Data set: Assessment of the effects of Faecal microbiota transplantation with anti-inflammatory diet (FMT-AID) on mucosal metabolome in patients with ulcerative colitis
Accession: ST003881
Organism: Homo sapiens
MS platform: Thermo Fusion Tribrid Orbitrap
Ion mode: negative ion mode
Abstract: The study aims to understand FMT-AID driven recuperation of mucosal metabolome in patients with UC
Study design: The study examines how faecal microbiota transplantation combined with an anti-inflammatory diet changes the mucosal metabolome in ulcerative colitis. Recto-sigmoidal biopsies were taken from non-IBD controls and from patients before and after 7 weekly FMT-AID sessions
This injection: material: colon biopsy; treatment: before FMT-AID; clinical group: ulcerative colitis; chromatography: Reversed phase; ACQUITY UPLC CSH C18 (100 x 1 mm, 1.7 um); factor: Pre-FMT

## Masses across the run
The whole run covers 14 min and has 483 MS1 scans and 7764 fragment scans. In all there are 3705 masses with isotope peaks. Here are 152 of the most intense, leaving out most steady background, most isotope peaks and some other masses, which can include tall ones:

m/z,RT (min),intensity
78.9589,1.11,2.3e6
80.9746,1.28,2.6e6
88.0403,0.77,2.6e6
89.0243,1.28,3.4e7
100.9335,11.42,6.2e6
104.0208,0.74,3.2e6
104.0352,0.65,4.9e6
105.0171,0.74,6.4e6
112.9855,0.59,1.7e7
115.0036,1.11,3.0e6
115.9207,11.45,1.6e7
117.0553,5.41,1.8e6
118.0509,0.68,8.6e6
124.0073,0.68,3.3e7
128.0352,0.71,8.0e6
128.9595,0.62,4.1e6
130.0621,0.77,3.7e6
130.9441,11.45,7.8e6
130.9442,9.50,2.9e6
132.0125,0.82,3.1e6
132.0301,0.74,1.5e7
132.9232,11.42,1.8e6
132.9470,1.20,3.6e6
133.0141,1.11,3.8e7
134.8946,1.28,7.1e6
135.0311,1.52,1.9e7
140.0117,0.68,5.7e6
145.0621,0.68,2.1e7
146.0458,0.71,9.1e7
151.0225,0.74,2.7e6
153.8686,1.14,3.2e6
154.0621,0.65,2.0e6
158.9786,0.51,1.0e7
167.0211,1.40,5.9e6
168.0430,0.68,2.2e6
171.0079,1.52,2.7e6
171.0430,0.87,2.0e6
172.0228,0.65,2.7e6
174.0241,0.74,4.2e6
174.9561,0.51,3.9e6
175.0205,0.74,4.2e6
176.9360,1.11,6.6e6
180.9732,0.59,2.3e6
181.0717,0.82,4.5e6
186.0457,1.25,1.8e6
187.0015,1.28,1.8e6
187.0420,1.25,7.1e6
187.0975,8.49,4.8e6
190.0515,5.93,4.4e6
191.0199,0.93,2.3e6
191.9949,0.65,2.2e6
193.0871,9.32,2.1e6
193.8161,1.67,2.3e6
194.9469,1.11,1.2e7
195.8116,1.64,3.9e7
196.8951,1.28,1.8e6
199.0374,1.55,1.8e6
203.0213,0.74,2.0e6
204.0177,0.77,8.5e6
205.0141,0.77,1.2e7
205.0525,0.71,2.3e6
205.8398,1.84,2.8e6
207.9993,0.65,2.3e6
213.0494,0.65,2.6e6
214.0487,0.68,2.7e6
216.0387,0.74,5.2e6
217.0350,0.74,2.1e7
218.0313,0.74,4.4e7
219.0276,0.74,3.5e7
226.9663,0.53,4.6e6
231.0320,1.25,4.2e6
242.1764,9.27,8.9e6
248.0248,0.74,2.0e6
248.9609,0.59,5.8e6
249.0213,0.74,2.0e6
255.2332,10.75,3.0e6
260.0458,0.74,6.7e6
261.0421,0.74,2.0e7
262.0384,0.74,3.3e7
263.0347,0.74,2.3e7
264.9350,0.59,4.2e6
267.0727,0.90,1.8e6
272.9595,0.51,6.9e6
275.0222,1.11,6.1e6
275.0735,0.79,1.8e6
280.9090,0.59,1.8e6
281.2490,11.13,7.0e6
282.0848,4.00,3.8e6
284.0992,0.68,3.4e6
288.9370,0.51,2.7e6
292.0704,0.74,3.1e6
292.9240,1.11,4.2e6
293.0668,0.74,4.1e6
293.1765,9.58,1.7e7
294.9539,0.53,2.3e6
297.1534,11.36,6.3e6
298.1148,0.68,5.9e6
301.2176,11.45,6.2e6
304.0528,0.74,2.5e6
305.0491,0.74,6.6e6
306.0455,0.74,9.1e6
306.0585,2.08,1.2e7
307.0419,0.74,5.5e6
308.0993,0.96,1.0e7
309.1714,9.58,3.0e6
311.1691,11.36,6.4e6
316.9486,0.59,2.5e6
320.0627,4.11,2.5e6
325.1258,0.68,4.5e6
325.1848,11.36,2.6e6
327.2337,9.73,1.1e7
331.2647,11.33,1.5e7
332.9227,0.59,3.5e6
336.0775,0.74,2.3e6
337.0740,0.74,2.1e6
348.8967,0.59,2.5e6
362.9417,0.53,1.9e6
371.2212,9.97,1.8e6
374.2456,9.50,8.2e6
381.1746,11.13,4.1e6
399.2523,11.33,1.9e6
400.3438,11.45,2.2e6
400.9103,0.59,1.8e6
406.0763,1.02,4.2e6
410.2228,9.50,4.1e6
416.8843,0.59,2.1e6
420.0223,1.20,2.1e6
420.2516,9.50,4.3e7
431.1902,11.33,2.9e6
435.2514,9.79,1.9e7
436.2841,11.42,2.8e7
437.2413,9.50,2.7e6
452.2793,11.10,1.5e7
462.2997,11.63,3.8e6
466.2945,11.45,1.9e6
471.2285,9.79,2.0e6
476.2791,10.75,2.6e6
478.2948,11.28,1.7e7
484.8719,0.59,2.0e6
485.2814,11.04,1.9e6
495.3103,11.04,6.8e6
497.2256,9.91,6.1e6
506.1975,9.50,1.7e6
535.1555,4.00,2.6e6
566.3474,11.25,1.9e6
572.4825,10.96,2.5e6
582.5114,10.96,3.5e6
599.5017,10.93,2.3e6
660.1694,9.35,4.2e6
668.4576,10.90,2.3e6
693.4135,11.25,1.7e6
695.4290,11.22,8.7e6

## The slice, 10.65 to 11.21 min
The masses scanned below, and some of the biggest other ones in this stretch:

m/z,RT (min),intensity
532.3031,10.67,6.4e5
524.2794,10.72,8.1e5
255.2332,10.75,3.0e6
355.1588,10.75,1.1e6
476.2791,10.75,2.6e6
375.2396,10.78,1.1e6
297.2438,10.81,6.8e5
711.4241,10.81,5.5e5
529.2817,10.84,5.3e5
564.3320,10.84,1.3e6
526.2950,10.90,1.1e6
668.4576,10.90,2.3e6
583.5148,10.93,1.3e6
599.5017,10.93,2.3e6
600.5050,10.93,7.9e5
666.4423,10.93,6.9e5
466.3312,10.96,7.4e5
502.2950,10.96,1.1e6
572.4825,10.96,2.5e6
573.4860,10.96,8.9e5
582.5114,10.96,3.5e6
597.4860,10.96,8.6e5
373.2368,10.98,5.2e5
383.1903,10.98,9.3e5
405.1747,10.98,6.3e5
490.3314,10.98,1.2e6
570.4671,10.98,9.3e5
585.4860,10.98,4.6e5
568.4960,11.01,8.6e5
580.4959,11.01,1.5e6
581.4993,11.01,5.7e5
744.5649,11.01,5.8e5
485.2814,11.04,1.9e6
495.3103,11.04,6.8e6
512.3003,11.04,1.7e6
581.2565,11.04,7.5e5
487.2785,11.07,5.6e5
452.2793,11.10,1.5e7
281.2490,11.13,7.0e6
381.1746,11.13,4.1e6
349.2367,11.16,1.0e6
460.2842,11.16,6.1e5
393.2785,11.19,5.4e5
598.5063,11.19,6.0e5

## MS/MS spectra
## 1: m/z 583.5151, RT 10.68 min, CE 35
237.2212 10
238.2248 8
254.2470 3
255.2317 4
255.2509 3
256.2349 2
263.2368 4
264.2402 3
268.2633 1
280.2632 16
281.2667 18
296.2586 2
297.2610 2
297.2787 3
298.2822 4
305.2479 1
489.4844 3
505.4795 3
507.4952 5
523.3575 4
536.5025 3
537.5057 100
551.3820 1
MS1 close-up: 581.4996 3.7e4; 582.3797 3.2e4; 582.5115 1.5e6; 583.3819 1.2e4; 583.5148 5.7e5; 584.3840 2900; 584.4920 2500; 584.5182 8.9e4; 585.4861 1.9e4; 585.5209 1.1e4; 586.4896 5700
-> Composition C35H68NO5-; not identified further. The selected precursor is its M+1 isotope peak.

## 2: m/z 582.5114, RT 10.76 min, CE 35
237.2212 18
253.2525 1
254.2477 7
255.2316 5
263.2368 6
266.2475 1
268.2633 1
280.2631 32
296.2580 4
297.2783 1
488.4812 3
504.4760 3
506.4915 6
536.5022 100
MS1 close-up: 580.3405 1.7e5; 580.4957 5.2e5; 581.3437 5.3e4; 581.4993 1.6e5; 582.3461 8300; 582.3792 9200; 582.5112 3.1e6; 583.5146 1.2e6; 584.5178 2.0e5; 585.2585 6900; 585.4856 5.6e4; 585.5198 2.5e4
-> Probably Cer 34:1;O2, C34H67NO3, as [M+HCOO]-.
Annotated peaks: 536.5022 C34H66NO3- (loss of CH2O2); 506.4915 C33H64NO2- (loss of C2H4O3); 296.2580 C18H34NO2-; 280.2631 C18H34NO-; 263.2368 C18H31O-; 255.2316 C16H31O2-; 254.2477 C16H32NO-; 237.2212 C16H29O-

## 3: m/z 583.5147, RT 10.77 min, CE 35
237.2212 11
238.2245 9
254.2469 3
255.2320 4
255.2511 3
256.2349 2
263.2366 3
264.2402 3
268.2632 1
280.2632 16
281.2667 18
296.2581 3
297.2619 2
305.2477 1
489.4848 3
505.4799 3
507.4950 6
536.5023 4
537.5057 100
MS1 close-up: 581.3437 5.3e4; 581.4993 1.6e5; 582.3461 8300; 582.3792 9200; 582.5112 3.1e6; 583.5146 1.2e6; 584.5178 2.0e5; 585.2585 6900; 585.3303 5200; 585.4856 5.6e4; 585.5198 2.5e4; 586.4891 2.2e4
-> Composition C35H68NO5-; not identified further. The selected precursor is its M+1 isotope peak.

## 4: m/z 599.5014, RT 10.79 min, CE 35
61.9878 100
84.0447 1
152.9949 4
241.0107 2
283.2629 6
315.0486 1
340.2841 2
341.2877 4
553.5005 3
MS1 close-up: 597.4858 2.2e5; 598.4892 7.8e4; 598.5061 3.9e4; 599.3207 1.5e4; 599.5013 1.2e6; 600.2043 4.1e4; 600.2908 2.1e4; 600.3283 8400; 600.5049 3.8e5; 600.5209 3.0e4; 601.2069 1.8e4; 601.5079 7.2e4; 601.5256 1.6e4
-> Comes out with scan 2, and the two masses fit one molecule, C34H67NO3, as [M+HCOO]- there and [M+NO3]- here. Going by this scan only: Formula candidates: C34H67N2O6- 0.78. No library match.

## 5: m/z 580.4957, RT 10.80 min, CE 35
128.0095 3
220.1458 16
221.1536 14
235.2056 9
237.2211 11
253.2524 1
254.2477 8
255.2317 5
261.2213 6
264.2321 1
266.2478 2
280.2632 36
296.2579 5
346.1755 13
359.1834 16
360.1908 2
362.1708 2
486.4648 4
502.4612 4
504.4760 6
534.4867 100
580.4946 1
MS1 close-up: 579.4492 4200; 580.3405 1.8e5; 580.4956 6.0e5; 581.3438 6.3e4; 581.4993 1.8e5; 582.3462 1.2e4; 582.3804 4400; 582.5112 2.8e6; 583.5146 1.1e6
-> Probably Cer 34:2;O2, C34H65NO3, as [M+HCOO]-.
Annotated peaks: 580.4946 precursor; 534.4867 C34H64NO3- (loss of CH2O2); 504.4760 C33H62NO2- (loss of C2H4O3); 486.4648 C33H60NO- (loss of C2H6O4); 296.2579 C18H34NO2-; 280.2632 C18H34NO-; 261.2213 C18H29O-; 255.2317 C16H31O2-; 254.2477 C16H32NO-; 237.2211 C16H29O-; 235.2056 C16H27O-; 221.1536 C14H21O2-; 220.1458 C14H20O2-•

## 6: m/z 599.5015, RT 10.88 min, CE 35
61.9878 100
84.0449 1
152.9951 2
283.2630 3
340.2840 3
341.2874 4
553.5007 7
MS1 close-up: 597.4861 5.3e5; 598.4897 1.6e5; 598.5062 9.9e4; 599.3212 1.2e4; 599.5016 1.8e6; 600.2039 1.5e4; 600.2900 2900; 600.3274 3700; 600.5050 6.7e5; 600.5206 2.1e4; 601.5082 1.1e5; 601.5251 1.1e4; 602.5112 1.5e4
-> Appears at about the same time as scan 2, and together they fit one molecule, C34H67NO3, as [M+HCOO]- there and [M+NO3]- here. So this ion is probably C34H67N2O6-.

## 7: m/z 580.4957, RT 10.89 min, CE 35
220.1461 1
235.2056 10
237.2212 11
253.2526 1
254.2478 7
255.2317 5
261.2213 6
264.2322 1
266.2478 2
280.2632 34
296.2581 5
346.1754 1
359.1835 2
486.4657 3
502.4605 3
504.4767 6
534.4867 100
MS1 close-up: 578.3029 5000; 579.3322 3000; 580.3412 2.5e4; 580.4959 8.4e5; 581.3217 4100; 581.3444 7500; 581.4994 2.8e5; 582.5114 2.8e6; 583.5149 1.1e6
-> Probably Cer 34:2;O2, C34H65NO3, as [M+HCOO]-.
Annotated peaks: 534.4867 C34H64NO3- (loss of CH2O2); 504.4767 C33H62NO2- (loss of C2H4O3); 296.2581 C18H34NO2-; 280.2632 C18H34NO-; 261.2213 C18H29O-; 255.2317 C16H31O2-; 254.2478 C16H32NO-; 237.2212 C16H29O-; 235.2056 C16H27O-

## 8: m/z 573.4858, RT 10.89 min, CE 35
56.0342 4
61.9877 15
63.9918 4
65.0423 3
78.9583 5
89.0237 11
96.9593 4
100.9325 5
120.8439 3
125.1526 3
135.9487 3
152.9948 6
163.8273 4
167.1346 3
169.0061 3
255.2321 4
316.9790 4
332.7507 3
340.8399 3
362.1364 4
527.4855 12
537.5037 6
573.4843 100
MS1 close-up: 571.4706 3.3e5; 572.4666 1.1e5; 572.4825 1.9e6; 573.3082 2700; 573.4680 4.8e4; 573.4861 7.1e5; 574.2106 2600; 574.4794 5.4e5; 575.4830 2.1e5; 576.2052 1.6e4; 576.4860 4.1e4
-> Precursor loses HCl to 537.5037. No confident formula. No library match.

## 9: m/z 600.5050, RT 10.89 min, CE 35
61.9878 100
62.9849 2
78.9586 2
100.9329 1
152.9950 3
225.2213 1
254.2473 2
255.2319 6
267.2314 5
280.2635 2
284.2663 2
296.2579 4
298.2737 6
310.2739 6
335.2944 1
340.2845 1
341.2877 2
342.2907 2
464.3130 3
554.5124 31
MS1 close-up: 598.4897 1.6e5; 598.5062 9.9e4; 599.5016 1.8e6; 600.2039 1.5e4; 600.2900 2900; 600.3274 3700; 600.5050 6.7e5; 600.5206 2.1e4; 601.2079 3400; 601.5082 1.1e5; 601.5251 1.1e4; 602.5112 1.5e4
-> Formula candidates: C35H70NO4S- 0.10. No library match.

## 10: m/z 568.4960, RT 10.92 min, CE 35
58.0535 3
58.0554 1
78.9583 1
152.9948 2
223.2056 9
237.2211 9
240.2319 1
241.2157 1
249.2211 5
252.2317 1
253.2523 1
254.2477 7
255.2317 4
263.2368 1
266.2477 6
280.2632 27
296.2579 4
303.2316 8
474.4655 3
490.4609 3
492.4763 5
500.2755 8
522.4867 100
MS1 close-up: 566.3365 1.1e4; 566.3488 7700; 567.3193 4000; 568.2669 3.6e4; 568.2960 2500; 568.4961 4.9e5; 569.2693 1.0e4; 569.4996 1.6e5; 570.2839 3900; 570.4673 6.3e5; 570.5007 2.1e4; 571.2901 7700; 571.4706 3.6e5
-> C34H66NO5-; most likely C33H65NO3 as [M+HCOO]-. No structure assigned. Likely class: Sphingolipids.
Annotated peaks: 522.4867 C33H64NO3- (loss of CH2O2); 492.4763 C32H62NO2- (loss of C2H4O3); 303.2316 C20H31O2-; 280.2632 C18H34NO-; 266.2477 C17H32NO-; 254.2477 C16H32NO-; 249.2211 C17H29O-; 237.2211 C16H29O-; 223.2056 C15H27O-

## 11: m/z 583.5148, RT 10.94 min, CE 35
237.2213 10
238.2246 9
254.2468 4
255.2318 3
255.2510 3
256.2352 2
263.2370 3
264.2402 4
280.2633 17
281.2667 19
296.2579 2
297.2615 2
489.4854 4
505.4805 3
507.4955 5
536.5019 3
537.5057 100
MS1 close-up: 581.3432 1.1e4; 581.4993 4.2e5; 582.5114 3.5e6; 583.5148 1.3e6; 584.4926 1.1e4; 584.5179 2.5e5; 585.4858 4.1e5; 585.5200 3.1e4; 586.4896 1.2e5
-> Composition C35H68NO5-; not identified further. The selected precursor is its M+1 isotope peak.

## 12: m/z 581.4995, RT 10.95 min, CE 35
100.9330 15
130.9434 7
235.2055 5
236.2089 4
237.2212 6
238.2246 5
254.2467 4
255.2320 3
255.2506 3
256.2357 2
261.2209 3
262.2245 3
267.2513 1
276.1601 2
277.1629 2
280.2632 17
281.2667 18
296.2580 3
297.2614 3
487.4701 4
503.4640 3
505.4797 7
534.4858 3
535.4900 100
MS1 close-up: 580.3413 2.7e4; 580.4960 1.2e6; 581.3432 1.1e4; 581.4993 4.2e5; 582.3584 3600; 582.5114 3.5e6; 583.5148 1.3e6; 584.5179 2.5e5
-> Composition C35H66NO5-; not identified further. The selected precursor is its M+1 isotope peak.

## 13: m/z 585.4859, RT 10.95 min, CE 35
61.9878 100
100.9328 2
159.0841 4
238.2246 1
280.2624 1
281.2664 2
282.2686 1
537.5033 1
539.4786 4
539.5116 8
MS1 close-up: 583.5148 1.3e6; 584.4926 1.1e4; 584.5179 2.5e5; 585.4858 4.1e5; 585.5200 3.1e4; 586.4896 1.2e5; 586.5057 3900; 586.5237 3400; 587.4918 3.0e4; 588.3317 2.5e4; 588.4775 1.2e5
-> Appears at about the same time as scan 10, and together they fit one molecule, C33H65NO3, as [M+HCOO]- there and [M+NO3]- here. From this scan alone: Formula candidates: C33H65N2O6- 0.64. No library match.

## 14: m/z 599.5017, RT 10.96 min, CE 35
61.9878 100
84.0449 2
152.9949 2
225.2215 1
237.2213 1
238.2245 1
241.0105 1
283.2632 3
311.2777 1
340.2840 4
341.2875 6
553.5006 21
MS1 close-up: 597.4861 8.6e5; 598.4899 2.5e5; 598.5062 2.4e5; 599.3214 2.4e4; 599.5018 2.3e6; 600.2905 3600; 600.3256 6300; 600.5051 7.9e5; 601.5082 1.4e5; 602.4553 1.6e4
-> Appears at about the same time as scan 2, and together they fit one molecule, C34H67NO3, as [M+HCOO]- there and [M+NO3]- here. Without that clue: Formula candidates: C34H67N2O6- 0.79. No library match.

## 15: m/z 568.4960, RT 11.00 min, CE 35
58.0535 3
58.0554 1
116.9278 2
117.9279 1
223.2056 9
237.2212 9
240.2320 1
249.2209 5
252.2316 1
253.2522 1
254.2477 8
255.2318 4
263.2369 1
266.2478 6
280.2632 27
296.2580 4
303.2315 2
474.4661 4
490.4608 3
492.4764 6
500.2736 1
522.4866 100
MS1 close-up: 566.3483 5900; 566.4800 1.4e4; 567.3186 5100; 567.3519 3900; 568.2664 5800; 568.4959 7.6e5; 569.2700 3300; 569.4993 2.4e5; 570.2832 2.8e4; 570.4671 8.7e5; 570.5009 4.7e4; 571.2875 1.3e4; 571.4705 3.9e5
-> C34H66NO5-; most likely C33H65NO3 as [M+HCOO]-. No structure assigned. Likely class: Sphingolipids.
Annotated peaks: 522.4866 C33H64NO3- (loss of CH2O2); 492.4764 C32H62NO2- (loss of C2H4O3); 474.4661 C32H60NO- (loss of C2H6O4); 280.2632 C18H34NO-; 266.2478 C17H32NO-; 255.2318 C16H31O2-; 254.2477 C16H32NO-; 249.2209 C17H29O-; 237.2212 C16H29O-; 223.2056 C15H27O-

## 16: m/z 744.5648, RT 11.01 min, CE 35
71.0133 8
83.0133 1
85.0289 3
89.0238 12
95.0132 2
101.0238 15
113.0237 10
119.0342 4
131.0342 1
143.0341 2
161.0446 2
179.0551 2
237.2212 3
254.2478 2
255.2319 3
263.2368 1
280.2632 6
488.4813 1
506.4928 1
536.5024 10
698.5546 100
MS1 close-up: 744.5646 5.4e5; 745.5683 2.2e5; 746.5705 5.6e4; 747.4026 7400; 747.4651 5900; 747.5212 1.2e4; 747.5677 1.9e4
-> Composition C41H78NO10-; not identified further.
Annotated peaks: 698.5546 C40H76NO8- (loss of CH2O2); 536.5024 C34H66NO3-; 280.2632 C18H34NO-; 113.0237 C5H5O3-; 101.0238 C4H5O3-; 89.0238 C3H5O3-; 71.0133 C3H3O2-

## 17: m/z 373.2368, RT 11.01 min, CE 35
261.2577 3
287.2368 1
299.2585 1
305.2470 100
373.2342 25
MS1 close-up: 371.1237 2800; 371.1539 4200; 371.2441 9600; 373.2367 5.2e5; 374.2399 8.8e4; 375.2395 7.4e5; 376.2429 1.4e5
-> A weak lead: FA 20:3, C20H34O2, [M-H+HCOONa]-. Another ion of the same compound would help confirm this.
Annotated peaks: 373.2342 precursor; 305.2470 C20H33O2- (loss of CHNaO2)

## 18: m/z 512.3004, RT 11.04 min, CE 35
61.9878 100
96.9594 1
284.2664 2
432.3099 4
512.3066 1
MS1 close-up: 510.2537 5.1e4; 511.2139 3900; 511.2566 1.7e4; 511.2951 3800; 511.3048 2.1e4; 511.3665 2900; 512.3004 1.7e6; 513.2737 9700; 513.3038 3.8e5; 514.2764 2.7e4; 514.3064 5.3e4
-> Composition C23H47NO9P-; not identified further. Another ion of the same compound would help confirm this.

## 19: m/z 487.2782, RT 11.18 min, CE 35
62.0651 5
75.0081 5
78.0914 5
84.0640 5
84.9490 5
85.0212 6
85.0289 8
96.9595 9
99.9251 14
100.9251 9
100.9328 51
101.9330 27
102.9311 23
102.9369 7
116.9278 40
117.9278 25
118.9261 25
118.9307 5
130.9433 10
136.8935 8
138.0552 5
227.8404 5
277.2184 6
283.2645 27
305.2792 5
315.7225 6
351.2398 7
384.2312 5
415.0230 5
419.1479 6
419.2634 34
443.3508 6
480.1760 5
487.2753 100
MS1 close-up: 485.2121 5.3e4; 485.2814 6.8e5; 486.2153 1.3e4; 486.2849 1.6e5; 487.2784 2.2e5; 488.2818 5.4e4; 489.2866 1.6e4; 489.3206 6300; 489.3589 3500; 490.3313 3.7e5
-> No confident formula. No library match.

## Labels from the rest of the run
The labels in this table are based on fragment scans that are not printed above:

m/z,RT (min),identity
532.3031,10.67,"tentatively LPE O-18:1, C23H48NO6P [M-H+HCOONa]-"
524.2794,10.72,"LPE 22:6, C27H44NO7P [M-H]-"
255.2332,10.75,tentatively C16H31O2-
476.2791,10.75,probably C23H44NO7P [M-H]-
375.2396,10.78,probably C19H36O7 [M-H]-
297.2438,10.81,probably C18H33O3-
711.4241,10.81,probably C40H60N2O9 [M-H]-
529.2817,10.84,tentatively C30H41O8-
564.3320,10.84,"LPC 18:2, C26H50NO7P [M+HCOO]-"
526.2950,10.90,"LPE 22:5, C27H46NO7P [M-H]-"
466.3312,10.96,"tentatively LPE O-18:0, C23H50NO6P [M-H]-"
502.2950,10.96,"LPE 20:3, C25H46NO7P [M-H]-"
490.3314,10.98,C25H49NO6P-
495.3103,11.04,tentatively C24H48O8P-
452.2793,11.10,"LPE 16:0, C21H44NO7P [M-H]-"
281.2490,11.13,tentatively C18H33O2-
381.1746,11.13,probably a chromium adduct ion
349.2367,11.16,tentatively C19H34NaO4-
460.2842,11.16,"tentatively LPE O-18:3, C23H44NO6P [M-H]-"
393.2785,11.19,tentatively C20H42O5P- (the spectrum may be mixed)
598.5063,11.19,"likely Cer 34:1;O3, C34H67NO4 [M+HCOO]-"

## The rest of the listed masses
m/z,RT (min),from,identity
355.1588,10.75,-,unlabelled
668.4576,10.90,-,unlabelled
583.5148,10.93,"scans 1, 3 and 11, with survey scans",probably an isotope peak of 582.5114
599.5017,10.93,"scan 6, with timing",probably [M+NO3]- of the molecule that gives 582.5114 (likely Cer 34:1;O2)
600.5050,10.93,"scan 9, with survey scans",probably an isotope peak of 599.5017
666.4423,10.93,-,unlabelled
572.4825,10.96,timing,probably [M+Cl]- of the molecule that gives 582.5114 (likely Cer 34:1;O2)
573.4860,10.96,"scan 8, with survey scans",probably an isotope peak of 572.4825
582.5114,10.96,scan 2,"likely Cer 34:1;O2, C34H67NO3 [M+HCOO]-"
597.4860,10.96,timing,probably [M+NO3]- of the molecule that gives 580.4959 (likely Cer 34:2;O2)
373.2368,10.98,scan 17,"tentatively FA 20:3, C20H34O2 [M-H+HCOONa]-"
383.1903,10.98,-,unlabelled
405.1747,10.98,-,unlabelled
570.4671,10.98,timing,probably [M+Cl]- of the molecule that gives 580.4959 (likely Cer 34:2;O2)
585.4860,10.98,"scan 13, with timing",probably [M+NO3]- of the molecule that gives 568.4960 (C33H65NO3)
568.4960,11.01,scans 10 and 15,probably C33H65NO3 [M+HCOO]-
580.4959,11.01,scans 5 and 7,"likely Cer 34:2;O2, C34H65NO3 [M+HCOO]-"
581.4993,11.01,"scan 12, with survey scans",probably an isotope peak of 580.4959
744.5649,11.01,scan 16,C41H78NO10-
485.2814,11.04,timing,probably [M+Cl]- of the molecule that gives 495.3103 (tentatively C23H47O6P)
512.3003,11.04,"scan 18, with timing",probably [M+NO3]- of the molecule that gives 495.3103 (tentatively C23H47O6P)
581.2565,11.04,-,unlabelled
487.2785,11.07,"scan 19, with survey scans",probably an isotope peak of 485.2814

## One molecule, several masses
- At 10.96 min, 3 masses probably come from one molecule, likely Cer 34:1;O2 (C34H67NO3): 582.5114 [M+HCOO]-, 572.4825 [M+Cl]- and 599.5017 [M+NO3]-.
- At 11.01 min, 3 masses probably come from one molecule, likely Cer 34:2;O2 (C34H65NO3): 580.4959 [M+HCOO]-, 570.4671 [M+Cl]- and 597.4860 [M+NO3]-.
- At 11.01 min, 2 masses probably come from one molecule, C33H65NO3: 568.4960 [M+HCOO]- and 585.4860 [M+NO3]-.
- At 11.04 min, 3 masses probably come from one molecule, C23H47O6P: 495.3103 [M+HCOO]-, 485.2814 [M+Cl]- and 512.3003 [M+NO3]-.